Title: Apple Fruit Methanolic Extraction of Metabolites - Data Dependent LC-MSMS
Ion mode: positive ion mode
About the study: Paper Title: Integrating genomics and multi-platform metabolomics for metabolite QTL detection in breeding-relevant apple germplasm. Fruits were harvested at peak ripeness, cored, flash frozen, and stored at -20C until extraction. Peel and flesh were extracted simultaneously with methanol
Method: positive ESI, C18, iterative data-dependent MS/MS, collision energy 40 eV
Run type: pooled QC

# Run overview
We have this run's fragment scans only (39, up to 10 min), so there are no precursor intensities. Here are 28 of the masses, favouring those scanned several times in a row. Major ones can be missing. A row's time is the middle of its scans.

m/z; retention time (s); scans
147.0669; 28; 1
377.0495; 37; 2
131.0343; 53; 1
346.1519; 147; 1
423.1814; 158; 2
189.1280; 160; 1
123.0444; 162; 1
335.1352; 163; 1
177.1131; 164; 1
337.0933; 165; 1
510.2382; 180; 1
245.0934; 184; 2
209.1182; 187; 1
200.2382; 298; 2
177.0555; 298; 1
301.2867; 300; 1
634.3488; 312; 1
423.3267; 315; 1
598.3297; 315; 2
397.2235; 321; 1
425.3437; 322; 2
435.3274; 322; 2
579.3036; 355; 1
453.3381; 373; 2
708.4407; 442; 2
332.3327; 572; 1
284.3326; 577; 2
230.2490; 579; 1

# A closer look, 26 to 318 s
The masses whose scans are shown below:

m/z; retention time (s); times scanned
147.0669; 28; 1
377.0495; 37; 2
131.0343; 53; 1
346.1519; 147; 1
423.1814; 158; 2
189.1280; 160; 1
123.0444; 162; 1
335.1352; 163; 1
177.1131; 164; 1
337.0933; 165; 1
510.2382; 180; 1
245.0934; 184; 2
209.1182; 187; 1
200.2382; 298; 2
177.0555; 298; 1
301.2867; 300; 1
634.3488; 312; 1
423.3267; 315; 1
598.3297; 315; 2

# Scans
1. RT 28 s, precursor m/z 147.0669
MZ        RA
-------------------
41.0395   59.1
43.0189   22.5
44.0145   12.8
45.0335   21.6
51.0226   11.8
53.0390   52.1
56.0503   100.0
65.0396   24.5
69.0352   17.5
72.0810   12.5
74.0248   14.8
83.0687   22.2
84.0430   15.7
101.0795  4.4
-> Tentative formulas, best first: C7H7N4+ 0.91. The first would be C7H6N4 as [M+H]+. Assuming C7H7N4+: fragments: 65.0396 C5H5+, 53.0390 C4H5+, 51.0226 C4H3+, 41.0395 C3H5+.

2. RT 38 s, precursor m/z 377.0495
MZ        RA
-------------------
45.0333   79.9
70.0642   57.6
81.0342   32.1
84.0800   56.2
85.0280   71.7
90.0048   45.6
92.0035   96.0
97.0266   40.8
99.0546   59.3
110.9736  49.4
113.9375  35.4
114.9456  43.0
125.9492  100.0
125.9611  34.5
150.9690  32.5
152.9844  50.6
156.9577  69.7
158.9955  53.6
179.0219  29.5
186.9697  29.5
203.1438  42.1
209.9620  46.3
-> Low-mass fragments fit 85.0280 C4H5O2+, 84.0800 C5H10N+, 81.0342 C5H5O+, 45.0333 C2H5O+. Commonly read as 84.0800 (lysine or pipecolate immonium), though other structures fit.

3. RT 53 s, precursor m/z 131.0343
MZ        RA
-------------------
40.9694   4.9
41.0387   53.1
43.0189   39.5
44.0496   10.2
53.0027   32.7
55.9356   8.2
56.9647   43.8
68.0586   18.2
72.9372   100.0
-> C5H7O4+; most likely C5H6O4 as [M+H]+. No structure assigned. Much of the strong signal is not assigned to this ion.

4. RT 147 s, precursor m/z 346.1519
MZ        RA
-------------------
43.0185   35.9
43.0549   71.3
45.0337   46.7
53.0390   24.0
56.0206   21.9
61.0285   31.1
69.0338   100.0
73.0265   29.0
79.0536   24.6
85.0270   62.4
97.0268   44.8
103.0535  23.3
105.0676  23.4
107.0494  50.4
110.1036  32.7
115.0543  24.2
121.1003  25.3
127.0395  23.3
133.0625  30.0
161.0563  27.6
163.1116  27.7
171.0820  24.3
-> Low-mass fragments fit 127.0395 C6H7O3+, 115.0543 C9H7+, 79.0536 C6H7+, 61.0285 C2H5O2+, 53.0390 C4H5+, 45.0337 C2H5O+, 43.0549 C3H7+, 43.0185 C2H3O+.

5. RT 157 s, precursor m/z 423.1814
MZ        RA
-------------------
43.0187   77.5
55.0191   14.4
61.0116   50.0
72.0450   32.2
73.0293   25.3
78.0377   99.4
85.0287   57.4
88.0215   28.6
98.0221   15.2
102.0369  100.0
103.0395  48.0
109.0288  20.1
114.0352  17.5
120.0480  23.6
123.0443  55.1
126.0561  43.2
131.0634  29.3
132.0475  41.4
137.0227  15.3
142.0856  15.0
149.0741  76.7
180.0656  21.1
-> Tentative composition C25H27O6+. A better scan would help confirm this. Much of the strong signal is not assigned to this ion.

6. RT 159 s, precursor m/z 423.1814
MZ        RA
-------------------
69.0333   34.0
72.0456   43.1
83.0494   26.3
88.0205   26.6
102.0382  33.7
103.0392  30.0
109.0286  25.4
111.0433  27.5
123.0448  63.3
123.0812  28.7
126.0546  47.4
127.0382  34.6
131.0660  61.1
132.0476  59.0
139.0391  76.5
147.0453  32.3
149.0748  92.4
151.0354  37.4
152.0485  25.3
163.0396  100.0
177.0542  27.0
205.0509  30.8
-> C25H27O6+; most likely C25H26O6 as [M+H]+. No structure assigned.

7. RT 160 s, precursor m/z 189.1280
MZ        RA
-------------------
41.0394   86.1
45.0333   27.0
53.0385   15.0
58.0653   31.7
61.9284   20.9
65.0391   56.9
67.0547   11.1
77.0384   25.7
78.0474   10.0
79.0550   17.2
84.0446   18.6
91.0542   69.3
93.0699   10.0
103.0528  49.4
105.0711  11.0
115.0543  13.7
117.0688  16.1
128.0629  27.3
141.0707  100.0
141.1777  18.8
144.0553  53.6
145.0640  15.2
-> Tentative composition C13H17O+. Estimated probability 0.88.
Fragment ions:
  141.0707 C11H9+
  128.0629 C10H8+•
  115.0543 C9H7+ (C4H10O lost)
  105.0711 C8H9+ (C5H8O lost)
  93.0699 C7H9+ (C6H8O lost)
  91.0542 C7H7+ (C6H10O lost)
  79.0550 C6H7+ (C7H10O lost)
  77.0384 C6H5+ (C7H12O lost)
  67.0547 C5H7+ (C8H10O lost)
  65.0391 C5H5+ (C8H12O lost)
  53.0385 C4H5+ (C9H12O lost)
  45.0333 C2H5O+ (C11H12 lost)
  41.0394 C3H5+ (C10H12O lost)

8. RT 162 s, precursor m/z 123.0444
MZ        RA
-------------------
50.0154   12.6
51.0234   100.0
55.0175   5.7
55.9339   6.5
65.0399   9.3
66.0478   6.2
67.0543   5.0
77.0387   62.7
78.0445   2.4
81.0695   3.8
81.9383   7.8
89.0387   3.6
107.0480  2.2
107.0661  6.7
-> The ion is C7H7O2+. Estimated probability 0.99.
Fragment ions:
  77.0387 C6H5+ (CH2O2 lost)
  67.0543 C5H7+ (C2O2 lost)
  55.0175 C3H3O+ (C4H4O lost)
  51.0234 C4H3+ (C3H4O2 lost)
  50.0154 C4H2+•

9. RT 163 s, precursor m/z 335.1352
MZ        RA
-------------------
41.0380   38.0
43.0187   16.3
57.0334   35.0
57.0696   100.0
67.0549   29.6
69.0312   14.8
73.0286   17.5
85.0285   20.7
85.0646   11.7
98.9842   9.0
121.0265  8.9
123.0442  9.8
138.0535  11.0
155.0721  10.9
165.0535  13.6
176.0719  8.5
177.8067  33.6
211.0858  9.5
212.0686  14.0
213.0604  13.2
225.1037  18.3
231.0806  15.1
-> Tentative composition C14H23O9+. Estimated probability 0.59.
Fragment ions:
  213.0604 C6H13O8+ (C8H10O lost)
  212.0686 C10H12O5+•
  123.0442 C7H7O2+
  85.0646 C5H9O+
  85.0285 C4H5O2+
  73.0286 C3H5O2+
  67.0549 C5H7+
  57.0696 C4H9+
  57.0334 C3H5O+
  43.0187 C2H3O+
  41.0380 C3H5+

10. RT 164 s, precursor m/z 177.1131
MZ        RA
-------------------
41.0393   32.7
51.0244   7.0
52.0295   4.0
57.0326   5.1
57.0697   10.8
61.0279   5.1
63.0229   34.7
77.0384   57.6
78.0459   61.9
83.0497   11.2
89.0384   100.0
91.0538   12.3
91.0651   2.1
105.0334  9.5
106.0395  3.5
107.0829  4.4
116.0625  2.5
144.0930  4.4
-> C8H17O4+; most likely C8H16O4 as [M+H]+. No structure assigned. Estimated probability 0.85.
Fragment ions:
  91.0538 C7H7+
  89.0384 C7H5+
  83.0497 C5H7O+
  78.0459 C6H6+•
  77.0384 C6H5+
  63.0229 C5H3+
  61.0279 C2H5O2+ (C6H12O2 lost)
  57.0697 C4H9+ (C4H8O4 lost)
  41.0393 C3H5+ (C5H12O4 lost)

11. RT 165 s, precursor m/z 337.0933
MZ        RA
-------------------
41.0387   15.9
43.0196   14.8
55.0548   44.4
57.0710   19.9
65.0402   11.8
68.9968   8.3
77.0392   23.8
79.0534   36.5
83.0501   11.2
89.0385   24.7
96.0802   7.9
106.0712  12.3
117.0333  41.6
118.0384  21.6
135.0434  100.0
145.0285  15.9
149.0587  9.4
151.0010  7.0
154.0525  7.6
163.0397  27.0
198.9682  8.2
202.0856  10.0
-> C16H17O8+; most likely C16H16O8 as [M+H]+. No structure assigned. Estimated probability 0.79.
Fragment ions:
  163.0397 C9H7O3+ (C7H10O5 lost)
  145.0285 C9H5O2+ (C7H12O6 lost)
  135.0434 C8H7O2+
  117.0333 C8H5O+
  89.0385 C7H5+
  83.0501 C5H7O+
  77.0392 C6H5+
  68.9968 C3HO2+
  57.0710 C4H9+
  55.0548 C4H7+
  41.0387 C3H5+

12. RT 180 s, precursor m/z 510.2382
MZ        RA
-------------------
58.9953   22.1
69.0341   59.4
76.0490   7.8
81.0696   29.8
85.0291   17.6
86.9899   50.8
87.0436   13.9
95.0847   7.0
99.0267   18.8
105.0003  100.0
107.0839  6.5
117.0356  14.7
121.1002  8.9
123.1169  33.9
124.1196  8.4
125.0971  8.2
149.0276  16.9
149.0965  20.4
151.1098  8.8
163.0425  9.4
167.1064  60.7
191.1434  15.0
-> Low-mass fragments fit 125.0971 C8H13O+, 123.1169 C9H15+, 87.0436 C4H7O2+, 85.0291 C4H5O2+, 81.0696 C6H9+, 69.0341 C4H5O+.

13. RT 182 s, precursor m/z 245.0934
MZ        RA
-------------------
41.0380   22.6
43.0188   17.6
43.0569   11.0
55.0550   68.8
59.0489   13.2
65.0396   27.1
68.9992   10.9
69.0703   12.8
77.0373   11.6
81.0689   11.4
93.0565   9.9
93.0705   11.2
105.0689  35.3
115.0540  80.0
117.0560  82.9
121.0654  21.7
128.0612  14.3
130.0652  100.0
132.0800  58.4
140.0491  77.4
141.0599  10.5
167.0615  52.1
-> C13H13N2O3+; most likely C13H12N2O3 as [M+H]+. No structure assigned. Estimated probability 0.80.
Fragment ions:
  167.0615 C11H7N2+ (C2H6O3 lost)
  140.0491 C10H6N+ (C3H7NO3 lost)
  130.0652 C9H8N+ (C4H5NO3 lost)
  121.0654 C8H9O+ (C5H4N2O2 lost)
  115.0540 C9H7+ (C4H6N2O3 lost)
  93.0705 C7H9+ (C6H4N2O3 lost)
  69.0703 C5H9+ (C8H4N2O3 lost)
  65.0396 C5H5+ (C8H8N2O3 lost)
  59.0489 C3H7O+ (C10H6N2O2 lost)
  55.0550 C4H7+ (C9H6N2O3 lost)
  43.0188 C2H3O+
  41.0380 C3H5+

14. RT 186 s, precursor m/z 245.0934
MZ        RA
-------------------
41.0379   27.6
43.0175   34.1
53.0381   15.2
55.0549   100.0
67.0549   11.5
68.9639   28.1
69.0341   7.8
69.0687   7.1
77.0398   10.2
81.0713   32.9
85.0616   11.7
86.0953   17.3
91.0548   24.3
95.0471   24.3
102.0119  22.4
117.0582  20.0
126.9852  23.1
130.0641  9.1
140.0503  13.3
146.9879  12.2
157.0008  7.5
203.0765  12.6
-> Tentative composition C13H13N2O3+. Estimated probability 0.78.
Fragment ions:
  140.0503 C10H6N+ (C3H7NO3 lost)
  117.0582 C8H7N+•
  91.0548 C7H7+ (C6H6N2O3 lost)
  69.0341 C4H5O+ (C9H8N2O2 lost)
  67.0549 C5H7+ (C8H6N2O3 lost)
  55.0549 C4H7+ (C9H6N2O3 lost)
  53.0381 C4H5+ (C9H8N2O3 lost)
  43.0175 C2H3O+
  41.0379 C3H5+

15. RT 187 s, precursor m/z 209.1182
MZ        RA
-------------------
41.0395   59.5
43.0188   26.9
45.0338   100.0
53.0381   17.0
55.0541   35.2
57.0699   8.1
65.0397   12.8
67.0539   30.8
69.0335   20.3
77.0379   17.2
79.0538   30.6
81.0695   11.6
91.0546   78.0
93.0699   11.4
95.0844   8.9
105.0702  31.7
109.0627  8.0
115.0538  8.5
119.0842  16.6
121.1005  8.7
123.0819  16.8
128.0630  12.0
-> C12H17O3+; most likely C12H16O3 as [M+H]+. No structure assigned. Estimated probability 0.88.
Fragment ions:
  128.0630 C10H8+•
  121.1005 C9H13+ (C3H4O3 lost)
  115.0538 C9H7+
  105.0702 C8H9+ (C4H8O3 lost)
  93.0699 C7H9+ (C5H8O3 lost)
  91.0546 C7H7+ (C5H10O3 lost)
  81.0695 C6H9+ (C6H8O3 lost)
  79.0538 C6H7+ (C6H10O3 lost)
  77.0379 C6H5+ (C6H12O3 lost)
  69.0335 C4H5O+ (C8H12O2 lost)
  67.0539 C5H7+ (C7H10O3 lost)
  65.0397 C5H5+ (C7H12O3 lost)
  57.0699 C4H9+ (C8H8O3 lost)
  55.0541 C4H7+ (C8H10O3 lost)
  53.0381 C4H5+ (C8H12O3 lost)
  45.0338 C2H5O+ (C10H12O2 lost)
  43.0188 C2H3O+ (C10H14O2 lost)
  41.0395 C3H5+ (C9H12O3 lost)

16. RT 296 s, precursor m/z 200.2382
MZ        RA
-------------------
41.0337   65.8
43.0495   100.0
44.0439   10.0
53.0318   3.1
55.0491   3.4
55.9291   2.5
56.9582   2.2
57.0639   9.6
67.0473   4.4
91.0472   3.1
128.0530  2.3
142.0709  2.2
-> The ion is C13H30N+. Much of the strong signal is not assigned to this ion.

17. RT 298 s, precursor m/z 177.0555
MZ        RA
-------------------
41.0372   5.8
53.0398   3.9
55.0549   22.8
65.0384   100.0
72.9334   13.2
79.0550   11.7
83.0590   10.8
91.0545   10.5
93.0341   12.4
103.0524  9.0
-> The ion is C10H9O3+. Estimated probability 0.91.
Fragment ions:
  93.0341 C6H5O+ (C4H4O2 lost)
  91.0545 C7H7+ (C3H2O3 lost)
  79.0550 C6H7+ (C4H2O3 lost)
  65.0384 C5H5+ (C5H4O3 lost)

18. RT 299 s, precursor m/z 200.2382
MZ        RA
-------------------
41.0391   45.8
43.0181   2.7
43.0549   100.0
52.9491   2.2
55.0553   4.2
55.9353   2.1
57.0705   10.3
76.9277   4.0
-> The ion is C13H30N+. Estimated probability 1.00.
Fragment ions:
  57.0705 C4H9+ (C9H21N lost)
  55.0553 C4H7+
  43.0549 C3H7+ (C10H23N lost)
  41.0391 C3H5+

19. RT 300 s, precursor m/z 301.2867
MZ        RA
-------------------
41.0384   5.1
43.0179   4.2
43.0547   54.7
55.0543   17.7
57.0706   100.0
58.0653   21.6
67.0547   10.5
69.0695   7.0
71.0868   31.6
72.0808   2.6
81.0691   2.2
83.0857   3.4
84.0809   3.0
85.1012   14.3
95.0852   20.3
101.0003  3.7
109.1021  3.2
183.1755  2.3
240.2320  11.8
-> [M+H]+ of C17H36N2O2; a weak lead is lauramidopropyl dimethylamine oxide, CCCCCCCCCCCC(=O)NCCC[N+](C)(C)[O-] or something close to it. Estimated probability 0.51.
Fragment ions:
  240.2320 C15H30NO+ (C2H7NO lost)
  95.0852 C7H11+
  85.1012 C6H13+
  69.0695 C5H9+
  67.0547 C5H7+
  58.0653 C3H8N+
  57.0706 C4H9+
  55.0543 C4H7+
  43.0547 C3H7+
  43.0179 C2H3O+
  41.0384 C3H5+
Structure candidates for C17H36N2O2 [M+H]+, most likely first:
  lauramidopropyl dimethylamine oxide, CCCCCCCCCCCC(=O)NCCC[N+](C)(C)[O-], p=0.30
  1-(dodecanoylamino)-N,N-dimethylpropan-1-amine oxide, CCCCCCCCCCCC(=O)NC(CC)[N+](C)(C)[O-], p=0.06
  none of these, p=0.64

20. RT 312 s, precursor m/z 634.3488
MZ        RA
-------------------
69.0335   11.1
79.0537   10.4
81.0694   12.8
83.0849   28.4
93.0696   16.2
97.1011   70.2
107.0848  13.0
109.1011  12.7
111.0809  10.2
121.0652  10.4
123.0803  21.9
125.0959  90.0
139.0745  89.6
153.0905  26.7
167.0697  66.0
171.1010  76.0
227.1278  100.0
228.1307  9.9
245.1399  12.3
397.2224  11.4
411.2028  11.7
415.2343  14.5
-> Low-mass fragments fit 111.0809 C7H11O+, 109.1011 C8H13+, 97.1011 C7H13+, 93.0696 C7H9+, 83.0849 C6H11+, 81.0694 C6H9+, 79.0537 C6H7+.

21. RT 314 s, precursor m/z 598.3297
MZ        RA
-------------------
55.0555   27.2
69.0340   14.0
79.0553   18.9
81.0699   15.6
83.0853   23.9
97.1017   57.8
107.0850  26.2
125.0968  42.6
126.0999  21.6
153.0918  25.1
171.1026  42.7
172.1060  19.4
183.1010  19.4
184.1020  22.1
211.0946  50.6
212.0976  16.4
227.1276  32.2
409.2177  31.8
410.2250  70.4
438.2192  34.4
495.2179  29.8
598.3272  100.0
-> Low-mass fragments fit 171.1026 C9H15O3+, 125.0968 C8H13O+, 107.0850 C8H11+, 97.1017 C7H13+, 83.0853 C6H11+, 81.0699 C6H9+, 79.0553 C6H7+, 69.0340 C4H5O+.

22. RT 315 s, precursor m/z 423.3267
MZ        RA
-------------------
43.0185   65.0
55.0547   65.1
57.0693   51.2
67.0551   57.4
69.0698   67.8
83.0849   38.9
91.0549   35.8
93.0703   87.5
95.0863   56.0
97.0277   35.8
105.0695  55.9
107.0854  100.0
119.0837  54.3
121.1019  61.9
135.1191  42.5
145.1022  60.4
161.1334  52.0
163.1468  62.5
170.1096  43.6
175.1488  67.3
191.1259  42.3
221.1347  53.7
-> Low-mass fragments fit 161.1334 C12H17+, 145.1022 C11H13+, 121.1019 C9H13+, 107.0854 C8H11+, 105.0695 C8H9+, 95.0863 C7H11+, 93.0703 C7H9+, 91.0549 C7H7+, 83.0849 C6H11+, 69.0698 C5H9+, 67.0551 C5H7+, 57.0693 C4H9+, 55.0547 C4H7+, 43.0185 C2H3O+. Commonly read as 91.0549 (benzyl or tropylium), though other structures fit.

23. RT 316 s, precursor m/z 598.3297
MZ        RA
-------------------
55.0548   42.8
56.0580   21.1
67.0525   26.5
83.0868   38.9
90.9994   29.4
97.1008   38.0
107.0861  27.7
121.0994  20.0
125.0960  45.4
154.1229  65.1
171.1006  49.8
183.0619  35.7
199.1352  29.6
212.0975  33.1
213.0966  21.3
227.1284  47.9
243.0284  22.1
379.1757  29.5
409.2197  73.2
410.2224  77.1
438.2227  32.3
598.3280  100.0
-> Low-mass fragments fit 107.0861 C8H11+, 97.1008 C7H13+, 55.0548 C4H7+.

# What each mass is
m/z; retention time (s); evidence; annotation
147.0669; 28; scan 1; not assigned
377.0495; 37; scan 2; not assigned
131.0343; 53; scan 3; probably C5H6O4 [M+H]+ (the spectrum may be mixed)
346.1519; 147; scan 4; not assigned
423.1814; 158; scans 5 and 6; probably C25H26O6 [M+H]+
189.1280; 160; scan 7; tentatively C13H17O+
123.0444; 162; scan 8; C7H7O2+
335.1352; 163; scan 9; tentatively C14H23O9+
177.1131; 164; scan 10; probably C8H16O4 [M+H]+
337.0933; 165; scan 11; probably C16H16O8 [M+H]+
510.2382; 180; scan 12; not assigned
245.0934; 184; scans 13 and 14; probably C13H12N2O3 [M+H]+
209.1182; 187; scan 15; probably C12H16O3 [M+H]+
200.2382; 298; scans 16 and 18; probably C13H30N+ (the spectrum may be mixed)
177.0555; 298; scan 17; C10H9O3+
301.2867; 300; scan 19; tentatively lauramidopropyl dimethylamine oxide or an isomer, C17H36N2O2 [M+H]+, usually a lab contaminant
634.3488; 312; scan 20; not assigned
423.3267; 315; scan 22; not assigned
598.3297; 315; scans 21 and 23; not assigned